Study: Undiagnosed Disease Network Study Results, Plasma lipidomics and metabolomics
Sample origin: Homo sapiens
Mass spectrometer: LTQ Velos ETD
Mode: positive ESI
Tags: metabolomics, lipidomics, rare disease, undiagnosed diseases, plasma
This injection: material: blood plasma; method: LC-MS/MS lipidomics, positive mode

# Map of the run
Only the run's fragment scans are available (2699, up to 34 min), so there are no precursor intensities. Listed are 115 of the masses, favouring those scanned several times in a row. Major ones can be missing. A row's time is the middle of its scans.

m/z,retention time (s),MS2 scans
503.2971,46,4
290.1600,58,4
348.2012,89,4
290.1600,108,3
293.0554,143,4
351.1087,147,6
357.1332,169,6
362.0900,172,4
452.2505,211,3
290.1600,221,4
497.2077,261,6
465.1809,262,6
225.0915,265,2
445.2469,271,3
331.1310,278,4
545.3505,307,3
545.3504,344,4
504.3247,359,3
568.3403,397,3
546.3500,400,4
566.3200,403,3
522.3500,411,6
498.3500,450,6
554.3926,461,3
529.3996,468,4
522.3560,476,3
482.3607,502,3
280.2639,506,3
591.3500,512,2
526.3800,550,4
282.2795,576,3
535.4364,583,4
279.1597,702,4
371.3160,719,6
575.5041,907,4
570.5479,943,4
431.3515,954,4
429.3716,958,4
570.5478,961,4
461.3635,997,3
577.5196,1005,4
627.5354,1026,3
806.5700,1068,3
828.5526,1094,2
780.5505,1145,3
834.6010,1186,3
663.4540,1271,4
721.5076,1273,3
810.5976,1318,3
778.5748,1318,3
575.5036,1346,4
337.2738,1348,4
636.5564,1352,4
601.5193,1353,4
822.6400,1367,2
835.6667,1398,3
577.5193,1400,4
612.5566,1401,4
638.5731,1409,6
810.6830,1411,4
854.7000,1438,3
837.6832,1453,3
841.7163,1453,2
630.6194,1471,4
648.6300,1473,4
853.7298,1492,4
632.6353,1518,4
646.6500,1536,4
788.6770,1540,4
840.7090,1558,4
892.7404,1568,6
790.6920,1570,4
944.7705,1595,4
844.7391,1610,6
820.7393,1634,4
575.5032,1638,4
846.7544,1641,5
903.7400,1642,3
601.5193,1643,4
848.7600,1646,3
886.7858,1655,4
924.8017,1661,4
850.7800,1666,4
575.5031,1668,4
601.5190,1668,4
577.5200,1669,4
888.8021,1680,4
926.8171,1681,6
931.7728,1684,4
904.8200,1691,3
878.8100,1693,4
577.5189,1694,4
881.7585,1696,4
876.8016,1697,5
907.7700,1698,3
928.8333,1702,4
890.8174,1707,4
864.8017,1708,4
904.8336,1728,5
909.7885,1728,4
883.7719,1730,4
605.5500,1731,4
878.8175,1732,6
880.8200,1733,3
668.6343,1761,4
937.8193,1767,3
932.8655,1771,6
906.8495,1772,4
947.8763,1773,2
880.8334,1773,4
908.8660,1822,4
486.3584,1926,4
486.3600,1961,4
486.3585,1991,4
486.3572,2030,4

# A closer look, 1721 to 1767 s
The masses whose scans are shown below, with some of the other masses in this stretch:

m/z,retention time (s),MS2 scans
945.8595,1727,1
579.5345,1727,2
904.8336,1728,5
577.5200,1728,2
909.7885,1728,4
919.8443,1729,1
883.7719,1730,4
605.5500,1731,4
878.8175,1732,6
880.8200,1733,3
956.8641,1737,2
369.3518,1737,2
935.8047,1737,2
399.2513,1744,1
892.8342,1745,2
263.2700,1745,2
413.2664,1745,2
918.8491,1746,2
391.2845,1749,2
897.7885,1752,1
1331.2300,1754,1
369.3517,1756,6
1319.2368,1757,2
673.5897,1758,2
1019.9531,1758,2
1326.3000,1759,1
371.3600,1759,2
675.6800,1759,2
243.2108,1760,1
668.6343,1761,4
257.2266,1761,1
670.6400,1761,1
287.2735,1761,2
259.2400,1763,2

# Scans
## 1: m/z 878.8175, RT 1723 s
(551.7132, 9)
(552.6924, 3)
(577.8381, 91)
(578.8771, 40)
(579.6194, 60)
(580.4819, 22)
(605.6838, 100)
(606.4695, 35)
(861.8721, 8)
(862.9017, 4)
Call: Tentative composition C55H108NO6+. Some main peaks are unassigned, so the spectrum may be mixed.

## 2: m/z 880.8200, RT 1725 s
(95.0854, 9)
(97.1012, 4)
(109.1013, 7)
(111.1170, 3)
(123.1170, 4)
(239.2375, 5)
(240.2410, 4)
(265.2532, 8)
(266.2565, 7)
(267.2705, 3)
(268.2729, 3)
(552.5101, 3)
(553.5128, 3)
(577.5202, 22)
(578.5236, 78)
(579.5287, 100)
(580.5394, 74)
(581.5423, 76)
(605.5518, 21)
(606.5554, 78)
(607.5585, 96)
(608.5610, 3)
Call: Tentative composition C55H108NO6+. What was isolated is the M+2 isotope of that ion.

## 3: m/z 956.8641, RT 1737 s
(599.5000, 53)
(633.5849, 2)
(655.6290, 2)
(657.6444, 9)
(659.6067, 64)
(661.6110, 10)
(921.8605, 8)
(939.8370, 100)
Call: The ion is C61H114NO6+. Confidence 1.00. Likely class: Glycerolipids.
Assigned peaks:
  939.8370: C61H111O6+ loss of NH3

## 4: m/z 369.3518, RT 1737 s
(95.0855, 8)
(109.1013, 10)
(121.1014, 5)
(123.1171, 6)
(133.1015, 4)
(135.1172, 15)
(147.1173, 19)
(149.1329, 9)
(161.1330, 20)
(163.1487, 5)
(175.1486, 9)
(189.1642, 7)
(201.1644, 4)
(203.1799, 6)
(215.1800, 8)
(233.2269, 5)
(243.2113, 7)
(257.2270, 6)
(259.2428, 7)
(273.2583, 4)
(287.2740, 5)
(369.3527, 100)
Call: The ion is C27H45+. Confidence 1.00. Likely class: Steroids and steroid derivatives.
Assigned peaks:
  95.0855: C7H11+
  109.1013: C8H13+
  121.1014: C9H13+
  123.1171: C9H15+
  133.1015: C10H13+
  135.1172: C10H15+
  147.1173: C11H15+
  149.1329: C11H17+
  161.1330: C12H17+
  163.1487: C12H19+
  175.1486: C13H19+ loss of C14H26
  189.1642: C14H21+ loss of C13H24
  201.1644: C15H21+ loss of C12H24
  203.1799: C15H23+ loss of C12H22
  215.1800: C16H23+ loss of C11H22
  233.2269: C17H29+ loss of C10H16
  243.2113: C18H27+ loss of C9H18
  257.2270: C19H29+ loss of C8H16
  259.2428: C19H31+ loss of C8H14
  273.2583: C20H33+ loss of C7H12
  287.2740: C21H35+ loss of C6H10
  369.3527: C27H45+ (precursor)

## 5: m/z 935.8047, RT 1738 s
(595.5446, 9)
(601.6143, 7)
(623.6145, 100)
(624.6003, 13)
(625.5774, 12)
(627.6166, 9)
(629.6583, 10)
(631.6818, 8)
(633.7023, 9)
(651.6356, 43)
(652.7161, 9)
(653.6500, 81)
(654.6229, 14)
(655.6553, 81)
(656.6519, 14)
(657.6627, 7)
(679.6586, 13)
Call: The ion is C59H108NaO6+. This scan alone may not settle the call.

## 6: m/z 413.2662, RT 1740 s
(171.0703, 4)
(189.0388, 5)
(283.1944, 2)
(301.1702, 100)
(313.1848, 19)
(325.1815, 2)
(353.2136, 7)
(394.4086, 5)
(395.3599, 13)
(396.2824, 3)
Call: The ion is C24H38NaO4+. This scan alone may not settle the call.

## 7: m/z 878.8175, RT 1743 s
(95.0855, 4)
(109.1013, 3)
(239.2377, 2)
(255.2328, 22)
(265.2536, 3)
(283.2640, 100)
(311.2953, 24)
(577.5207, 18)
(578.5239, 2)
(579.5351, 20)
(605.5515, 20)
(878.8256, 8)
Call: C55H108NO6+; most likely C55H104O6 as [M+NH4]+. No structure assigned. Confidence 0.99. Likely class: Glycerolipids.
Assigned peaks:
  255.2328: C16H31O2+
  283.2640: C18H35O2+
  311.2953: C20H39O2+
  577.5207: C37H69O4+
  579.5351: C37H71O4+
  605.5515: C39H73O4+
  878.8256: C55H108NO6+ (precursor)

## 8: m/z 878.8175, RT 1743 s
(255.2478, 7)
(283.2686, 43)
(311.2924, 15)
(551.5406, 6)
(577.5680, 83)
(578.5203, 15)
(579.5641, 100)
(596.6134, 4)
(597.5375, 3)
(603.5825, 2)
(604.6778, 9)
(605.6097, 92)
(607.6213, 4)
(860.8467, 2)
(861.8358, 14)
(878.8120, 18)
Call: Tentative composition C55H108NO6+. This scan alone may not settle the call.

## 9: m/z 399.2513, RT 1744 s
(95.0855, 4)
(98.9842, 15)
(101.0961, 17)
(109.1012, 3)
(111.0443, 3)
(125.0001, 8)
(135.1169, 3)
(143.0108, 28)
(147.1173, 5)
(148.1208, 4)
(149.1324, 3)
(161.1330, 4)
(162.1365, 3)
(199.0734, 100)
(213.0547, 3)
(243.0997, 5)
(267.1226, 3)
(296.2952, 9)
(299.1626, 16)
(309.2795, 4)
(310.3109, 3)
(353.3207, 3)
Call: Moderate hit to Tri(butoxyethyl)phosphate, CCCCOCCOP(=O)(OCCOCCCC)OCCOCCCC; C18H39O7P as [M+H]+. The formula is firmer than the structure. Compound class: Organic acids and derivatives > Organic phosphoric acids and derivatives.
Assigned peaks:
  125.0001: C2H6O4P+
  143.0108: C2H8O5P+
  199.0734: C6H16O5P+
  243.0997: C8H20O6P+ loss of C10H20O
  299.1626: C12H28O6P+ loss of C6H12O

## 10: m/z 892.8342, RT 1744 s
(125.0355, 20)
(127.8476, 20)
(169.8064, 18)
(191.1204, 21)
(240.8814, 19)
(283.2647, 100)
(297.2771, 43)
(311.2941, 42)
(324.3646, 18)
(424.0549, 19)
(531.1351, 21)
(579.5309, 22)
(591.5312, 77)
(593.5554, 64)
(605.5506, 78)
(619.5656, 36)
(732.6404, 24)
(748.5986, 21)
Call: Level 3: TG 53:1 | C56H106O6 | [M+NH4]+.
Assigned peaks:
  283.2647: C18H35O2+
  311.2941: C20H39O2+
  605.5506: C39H73O4+
  619.5656: C40H75O4+

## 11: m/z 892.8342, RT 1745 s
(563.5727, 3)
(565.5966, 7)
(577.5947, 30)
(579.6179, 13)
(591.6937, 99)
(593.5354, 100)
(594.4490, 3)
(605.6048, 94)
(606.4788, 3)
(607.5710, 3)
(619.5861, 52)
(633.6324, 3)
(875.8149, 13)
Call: Tentative composition C56H110NO6+.

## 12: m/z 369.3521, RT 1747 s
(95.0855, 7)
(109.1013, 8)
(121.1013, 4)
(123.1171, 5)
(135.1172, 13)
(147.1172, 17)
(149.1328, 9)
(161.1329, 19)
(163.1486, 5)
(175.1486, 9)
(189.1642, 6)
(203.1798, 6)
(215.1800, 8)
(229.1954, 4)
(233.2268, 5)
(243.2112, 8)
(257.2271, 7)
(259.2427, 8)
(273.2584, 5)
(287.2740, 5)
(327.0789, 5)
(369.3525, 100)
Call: The ion is C27H45+. Confidence 1.00. Likely class: Steroids and steroid derivatives.
Assigned peaks:
  95.0855: C7H11+
  109.1013: C8H13+
  121.1013: C9H13+
  123.1171: C9H15+
  135.1172: C10H15+
  147.1172: C11H15+
  149.1328: C11H17+
  161.1329: C12H17+
  163.1486: C12H19+
  175.1486: C13H19+ loss of C14H26
  189.1642: C14H21+ loss of C13H24
  203.1798: C15H23+ loss of C12H22
  215.1800: C16H23+ loss of C11H22
  229.1954: C17H25+ loss of C10H20
  233.2268: C17H29+ loss of C10H16
  243.2112: C18H27+ loss of C9H18
  257.2271: C19H29+ loss of C8H16
  259.2427: C19H31+ loss of C8H14
  273.2584: C20H33+ loss of C7H12
  287.2740: C21H35+ loss of C6H10
  369.3525: C27H45+ (precursor)

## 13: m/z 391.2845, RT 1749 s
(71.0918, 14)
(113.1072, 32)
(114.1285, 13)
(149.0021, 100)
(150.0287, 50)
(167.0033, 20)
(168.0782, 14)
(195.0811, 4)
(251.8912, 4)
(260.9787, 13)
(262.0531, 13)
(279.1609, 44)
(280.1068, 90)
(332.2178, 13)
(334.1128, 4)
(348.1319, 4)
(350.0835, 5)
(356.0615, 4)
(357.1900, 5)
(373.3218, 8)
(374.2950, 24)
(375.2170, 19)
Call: Tentative composition C24H39O4+. Some main peaks are unassigned, so the spectrum may be mixed.

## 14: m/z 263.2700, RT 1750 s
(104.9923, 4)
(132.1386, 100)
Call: Tentative composition C14H35N2O2+. Confidence 0.74.
Assigned peaks:
  132.1386: C7H18NO+ loss of C7H17NO

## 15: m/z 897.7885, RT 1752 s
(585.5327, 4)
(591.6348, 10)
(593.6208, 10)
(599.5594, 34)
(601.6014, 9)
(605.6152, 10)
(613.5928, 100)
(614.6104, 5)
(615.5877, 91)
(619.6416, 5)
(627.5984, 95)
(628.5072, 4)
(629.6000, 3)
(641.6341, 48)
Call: Tentative composition C56H106NaO6+. This scan alone may not settle the call.

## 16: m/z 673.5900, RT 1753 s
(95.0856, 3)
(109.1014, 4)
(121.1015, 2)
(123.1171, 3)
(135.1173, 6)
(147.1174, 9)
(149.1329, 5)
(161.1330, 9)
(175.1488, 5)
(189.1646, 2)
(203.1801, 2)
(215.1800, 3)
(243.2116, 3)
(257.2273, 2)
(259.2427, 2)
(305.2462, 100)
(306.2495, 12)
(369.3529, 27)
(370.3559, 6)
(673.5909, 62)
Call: C45H78NaO2+; most likely C45H78O2 as [M+Na]+. No structure assigned. Confidence 0.97. Likely class: Steroids and steroid derivatives.
Assigned peaks:
  109.1014: C8H13+
  135.1173: C10H15+
  147.1174: C11H15+
  149.1329: C11H17+
  161.1330: C12H17+
  175.1488: C13H19+
  305.2462: C18H34NaO2+
  369.3529: C27H45+
  673.5909: C45H78NaO2+ (precursor)

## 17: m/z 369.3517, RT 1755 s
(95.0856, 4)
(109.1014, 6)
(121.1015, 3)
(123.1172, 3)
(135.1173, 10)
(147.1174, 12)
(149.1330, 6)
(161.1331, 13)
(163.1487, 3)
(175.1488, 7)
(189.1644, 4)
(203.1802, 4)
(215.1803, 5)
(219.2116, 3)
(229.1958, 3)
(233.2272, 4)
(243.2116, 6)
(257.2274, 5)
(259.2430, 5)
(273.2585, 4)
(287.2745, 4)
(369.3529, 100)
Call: The ion is C27H45+. Confidence 1.00. Likely class: Steroids and steroid derivatives.
Assigned peaks:
  95.0856: C7H11+
  109.1014: C8H13+
  121.1015: C9H13+
  123.1172: C9H15+
  135.1173: C10H15+
  147.1174: C11H15+
  149.1330: C11H17+
  161.1331: C12H17+
  163.1487: C12H19+
  175.1488: C13H19+ loss of C14H26
  189.1644: C14H21+ loss of C13H24
  203.1802: C15H23+ loss of C12H22
  215.1803: C16H23+ loss of C11H22
  219.2116: C16H27+ loss of C11H18
  229.1958: C17H25+ loss of C10H20
  233.2272: C17H29+ loss of C10H16
  243.2116: C18H27+ loss of C9H18
  257.2274: C19H29+ loss of C8H16
  259.2430: C19H31+ loss of C8H14
  273.2585: C20H33+ loss of C7H12
  287.2745: C21H35+ loss of C6H10
  369.3529: C27H45+ (precursor)

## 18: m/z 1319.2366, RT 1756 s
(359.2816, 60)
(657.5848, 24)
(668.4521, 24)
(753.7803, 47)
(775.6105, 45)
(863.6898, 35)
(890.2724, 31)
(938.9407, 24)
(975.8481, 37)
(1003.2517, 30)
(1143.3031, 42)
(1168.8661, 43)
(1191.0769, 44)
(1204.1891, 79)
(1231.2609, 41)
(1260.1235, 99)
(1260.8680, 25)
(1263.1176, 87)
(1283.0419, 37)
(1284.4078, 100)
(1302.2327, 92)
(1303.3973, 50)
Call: Tentative composition C90H160NO4+. Another ion of the same compound would help confirm this. Some main peaks are unassigned, so the spectrum may be mixed.

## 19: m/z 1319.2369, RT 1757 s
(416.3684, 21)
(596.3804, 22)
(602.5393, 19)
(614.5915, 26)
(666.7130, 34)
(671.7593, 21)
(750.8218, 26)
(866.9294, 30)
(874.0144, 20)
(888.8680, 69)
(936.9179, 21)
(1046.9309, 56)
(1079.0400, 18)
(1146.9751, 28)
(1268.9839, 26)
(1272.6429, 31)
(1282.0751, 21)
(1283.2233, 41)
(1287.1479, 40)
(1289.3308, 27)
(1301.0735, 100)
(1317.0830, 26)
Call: Tentative composition C90H160NO4+. Another ion of the same compound would help confirm this.

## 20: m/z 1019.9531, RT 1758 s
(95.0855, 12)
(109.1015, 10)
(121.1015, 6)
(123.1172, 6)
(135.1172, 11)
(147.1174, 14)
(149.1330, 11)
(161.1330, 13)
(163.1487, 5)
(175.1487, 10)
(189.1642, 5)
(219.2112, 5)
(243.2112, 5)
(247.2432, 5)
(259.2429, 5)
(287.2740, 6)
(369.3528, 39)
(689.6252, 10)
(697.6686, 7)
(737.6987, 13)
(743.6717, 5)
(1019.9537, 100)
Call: C72H123O2+; most likely C72H122O2 as [M+H]+. No structure assigned. This scan alone may not settle the call. Confidence 0.71.
Possible structures for C72H122O2 [M+H]+ (probability):
  CC(C)CCCC(C)C1CCC2C3CC=C4CC(CCCCCCCCC=CCCCCCCCC(=O)OC5CCC6(C)C(=CCC7C6CCC6(C)C(C(C)CCCC(C)C)CCC76)C5)CCC4(C)C3CCC12C: 0.25
  something else: 0.75
Assigned peaks:
  95.0855: C7H11+
  109.1015: C8H13+
  121.1015: C9H13+
  123.1172: C9H15+
  135.1172: C10H15+
  147.1174: C11H15+
  149.1330: C11H17+
  161.1330: C12H17+
  163.1487: C12H19+
  175.1487: C13H19+
  189.1642: C14H21+
  219.2112: C16H27+
  243.2112: C18H27+
  247.2432: C18H31+
  259.2429: C19H31+
  287.2740: C21H35+
  369.3528: C27H45+
  689.6252: C48H81O2+
  697.6686: C51H85+
  737.6987: C54H89+
  743.6717: C52H87O2+
  1019.9537: C72H123O2+ (precursor)

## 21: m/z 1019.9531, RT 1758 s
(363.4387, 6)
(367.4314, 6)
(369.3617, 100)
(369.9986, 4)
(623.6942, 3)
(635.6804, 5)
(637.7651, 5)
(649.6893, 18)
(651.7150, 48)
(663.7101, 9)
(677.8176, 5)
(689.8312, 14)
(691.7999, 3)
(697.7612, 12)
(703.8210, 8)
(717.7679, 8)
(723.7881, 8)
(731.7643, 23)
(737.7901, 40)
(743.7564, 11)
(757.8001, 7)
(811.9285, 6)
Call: Tentative composition C72H123O2+. This scan alone may not settle the call. Some main peaks are unassigned, so the spectrum may be mixed.

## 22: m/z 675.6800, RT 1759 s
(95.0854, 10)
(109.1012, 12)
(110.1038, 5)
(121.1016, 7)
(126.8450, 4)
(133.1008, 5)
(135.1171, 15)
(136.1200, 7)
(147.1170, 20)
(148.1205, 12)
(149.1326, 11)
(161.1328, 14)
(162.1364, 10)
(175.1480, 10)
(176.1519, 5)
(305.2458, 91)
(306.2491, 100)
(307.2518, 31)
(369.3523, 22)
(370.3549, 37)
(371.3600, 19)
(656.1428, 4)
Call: Small ions: 161.1328 C12H17+, 149.1326 C11H17+, 147.1170 C11H15+, 135.1171 C10H15+, 121.1016 C9H13+, 109.1012 C8H13+, 95.0854 C7H11+.

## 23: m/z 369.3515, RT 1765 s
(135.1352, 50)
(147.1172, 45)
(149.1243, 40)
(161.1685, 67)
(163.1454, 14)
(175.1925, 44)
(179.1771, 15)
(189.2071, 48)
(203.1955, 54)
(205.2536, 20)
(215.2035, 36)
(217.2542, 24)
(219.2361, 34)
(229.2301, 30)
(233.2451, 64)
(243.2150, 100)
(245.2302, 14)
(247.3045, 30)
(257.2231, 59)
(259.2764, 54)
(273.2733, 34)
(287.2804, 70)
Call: Tentative composition C27H45+. This scan alone may not settle the call. Some main peaks are unassigned, so the spectrum may be mixed.

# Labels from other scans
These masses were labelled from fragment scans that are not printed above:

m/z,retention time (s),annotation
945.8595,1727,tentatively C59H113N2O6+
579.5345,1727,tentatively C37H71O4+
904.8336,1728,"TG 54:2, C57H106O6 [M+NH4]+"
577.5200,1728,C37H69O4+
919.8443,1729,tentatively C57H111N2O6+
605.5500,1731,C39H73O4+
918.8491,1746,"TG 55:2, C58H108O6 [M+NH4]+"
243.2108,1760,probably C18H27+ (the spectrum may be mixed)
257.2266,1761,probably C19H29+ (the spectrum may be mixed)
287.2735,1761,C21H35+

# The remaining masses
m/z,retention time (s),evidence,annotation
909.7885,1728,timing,probably [M+Na]+ of the molecule that gives 904.8336 (TG 54:2)
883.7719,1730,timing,probably [M+Na]+ of the molecule that gives 878.8175 (C55H104O6)
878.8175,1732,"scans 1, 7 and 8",probably C55H104O6 [M+NH4]+
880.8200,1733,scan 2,perhaps an isotope peak of C55H108NO6+
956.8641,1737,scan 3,C61H114NO6+
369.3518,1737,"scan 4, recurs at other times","C27H45+ (perhaps background, or a peak's tail)"
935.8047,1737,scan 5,probably C59H108NaO6+
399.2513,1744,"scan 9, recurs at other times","tentatively Tri(butoxyethyl)phosphate or an isomer, C18H39O7P [M+H]+, usually a lab contaminant (perhaps background, or a peak's tail)"
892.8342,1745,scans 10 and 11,"TG 53:1, C56H106O6 [M+NH4]+"
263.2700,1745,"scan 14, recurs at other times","tentatively C14H35N2O2+ (perhaps background, or a peak's tail)"
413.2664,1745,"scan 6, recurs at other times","probably C24H38NaO4+ (perhaps background, or a peak's tail)"
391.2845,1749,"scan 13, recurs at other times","tentatively C24H39O4+ (the spectrum may be mixed) (perhaps background, or a peak's tail)"
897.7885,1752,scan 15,tentatively C56H106NaO6+
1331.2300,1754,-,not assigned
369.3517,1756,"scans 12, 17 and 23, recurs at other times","C27H45+ (perhaps background, or a peak's tail)"
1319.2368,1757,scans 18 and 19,tentatively C90H160NO4+ (the spectrum may be mixed)
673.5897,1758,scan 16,probably C45H78O2 [M+Na]+
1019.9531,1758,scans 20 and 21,probably C72H122O2 [M+H]+
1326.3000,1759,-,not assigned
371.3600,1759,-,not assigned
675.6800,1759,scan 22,not assigned
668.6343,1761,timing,probably [M+NH4]+ of the molecule that gives 673.5897 (C45H78O2)
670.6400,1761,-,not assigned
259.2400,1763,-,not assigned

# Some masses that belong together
- At 1728 s, 2 masses probably come from one molecule, TG 54:2 (C57H106O6): 904.8336 [M+NH4]+ and 909.7885 [M+Na]+.
- At 1732 s, 2 masses probably come from one molecule, C55H104O6: 878.8175 [M+NH4]+ and 883.7719 [M+Na]+.
- At 1758 s, 2 masses probably come from one molecule, C45H78O2: 673.5897 [M+Na]+ and 668.6343 [M+NH4]+.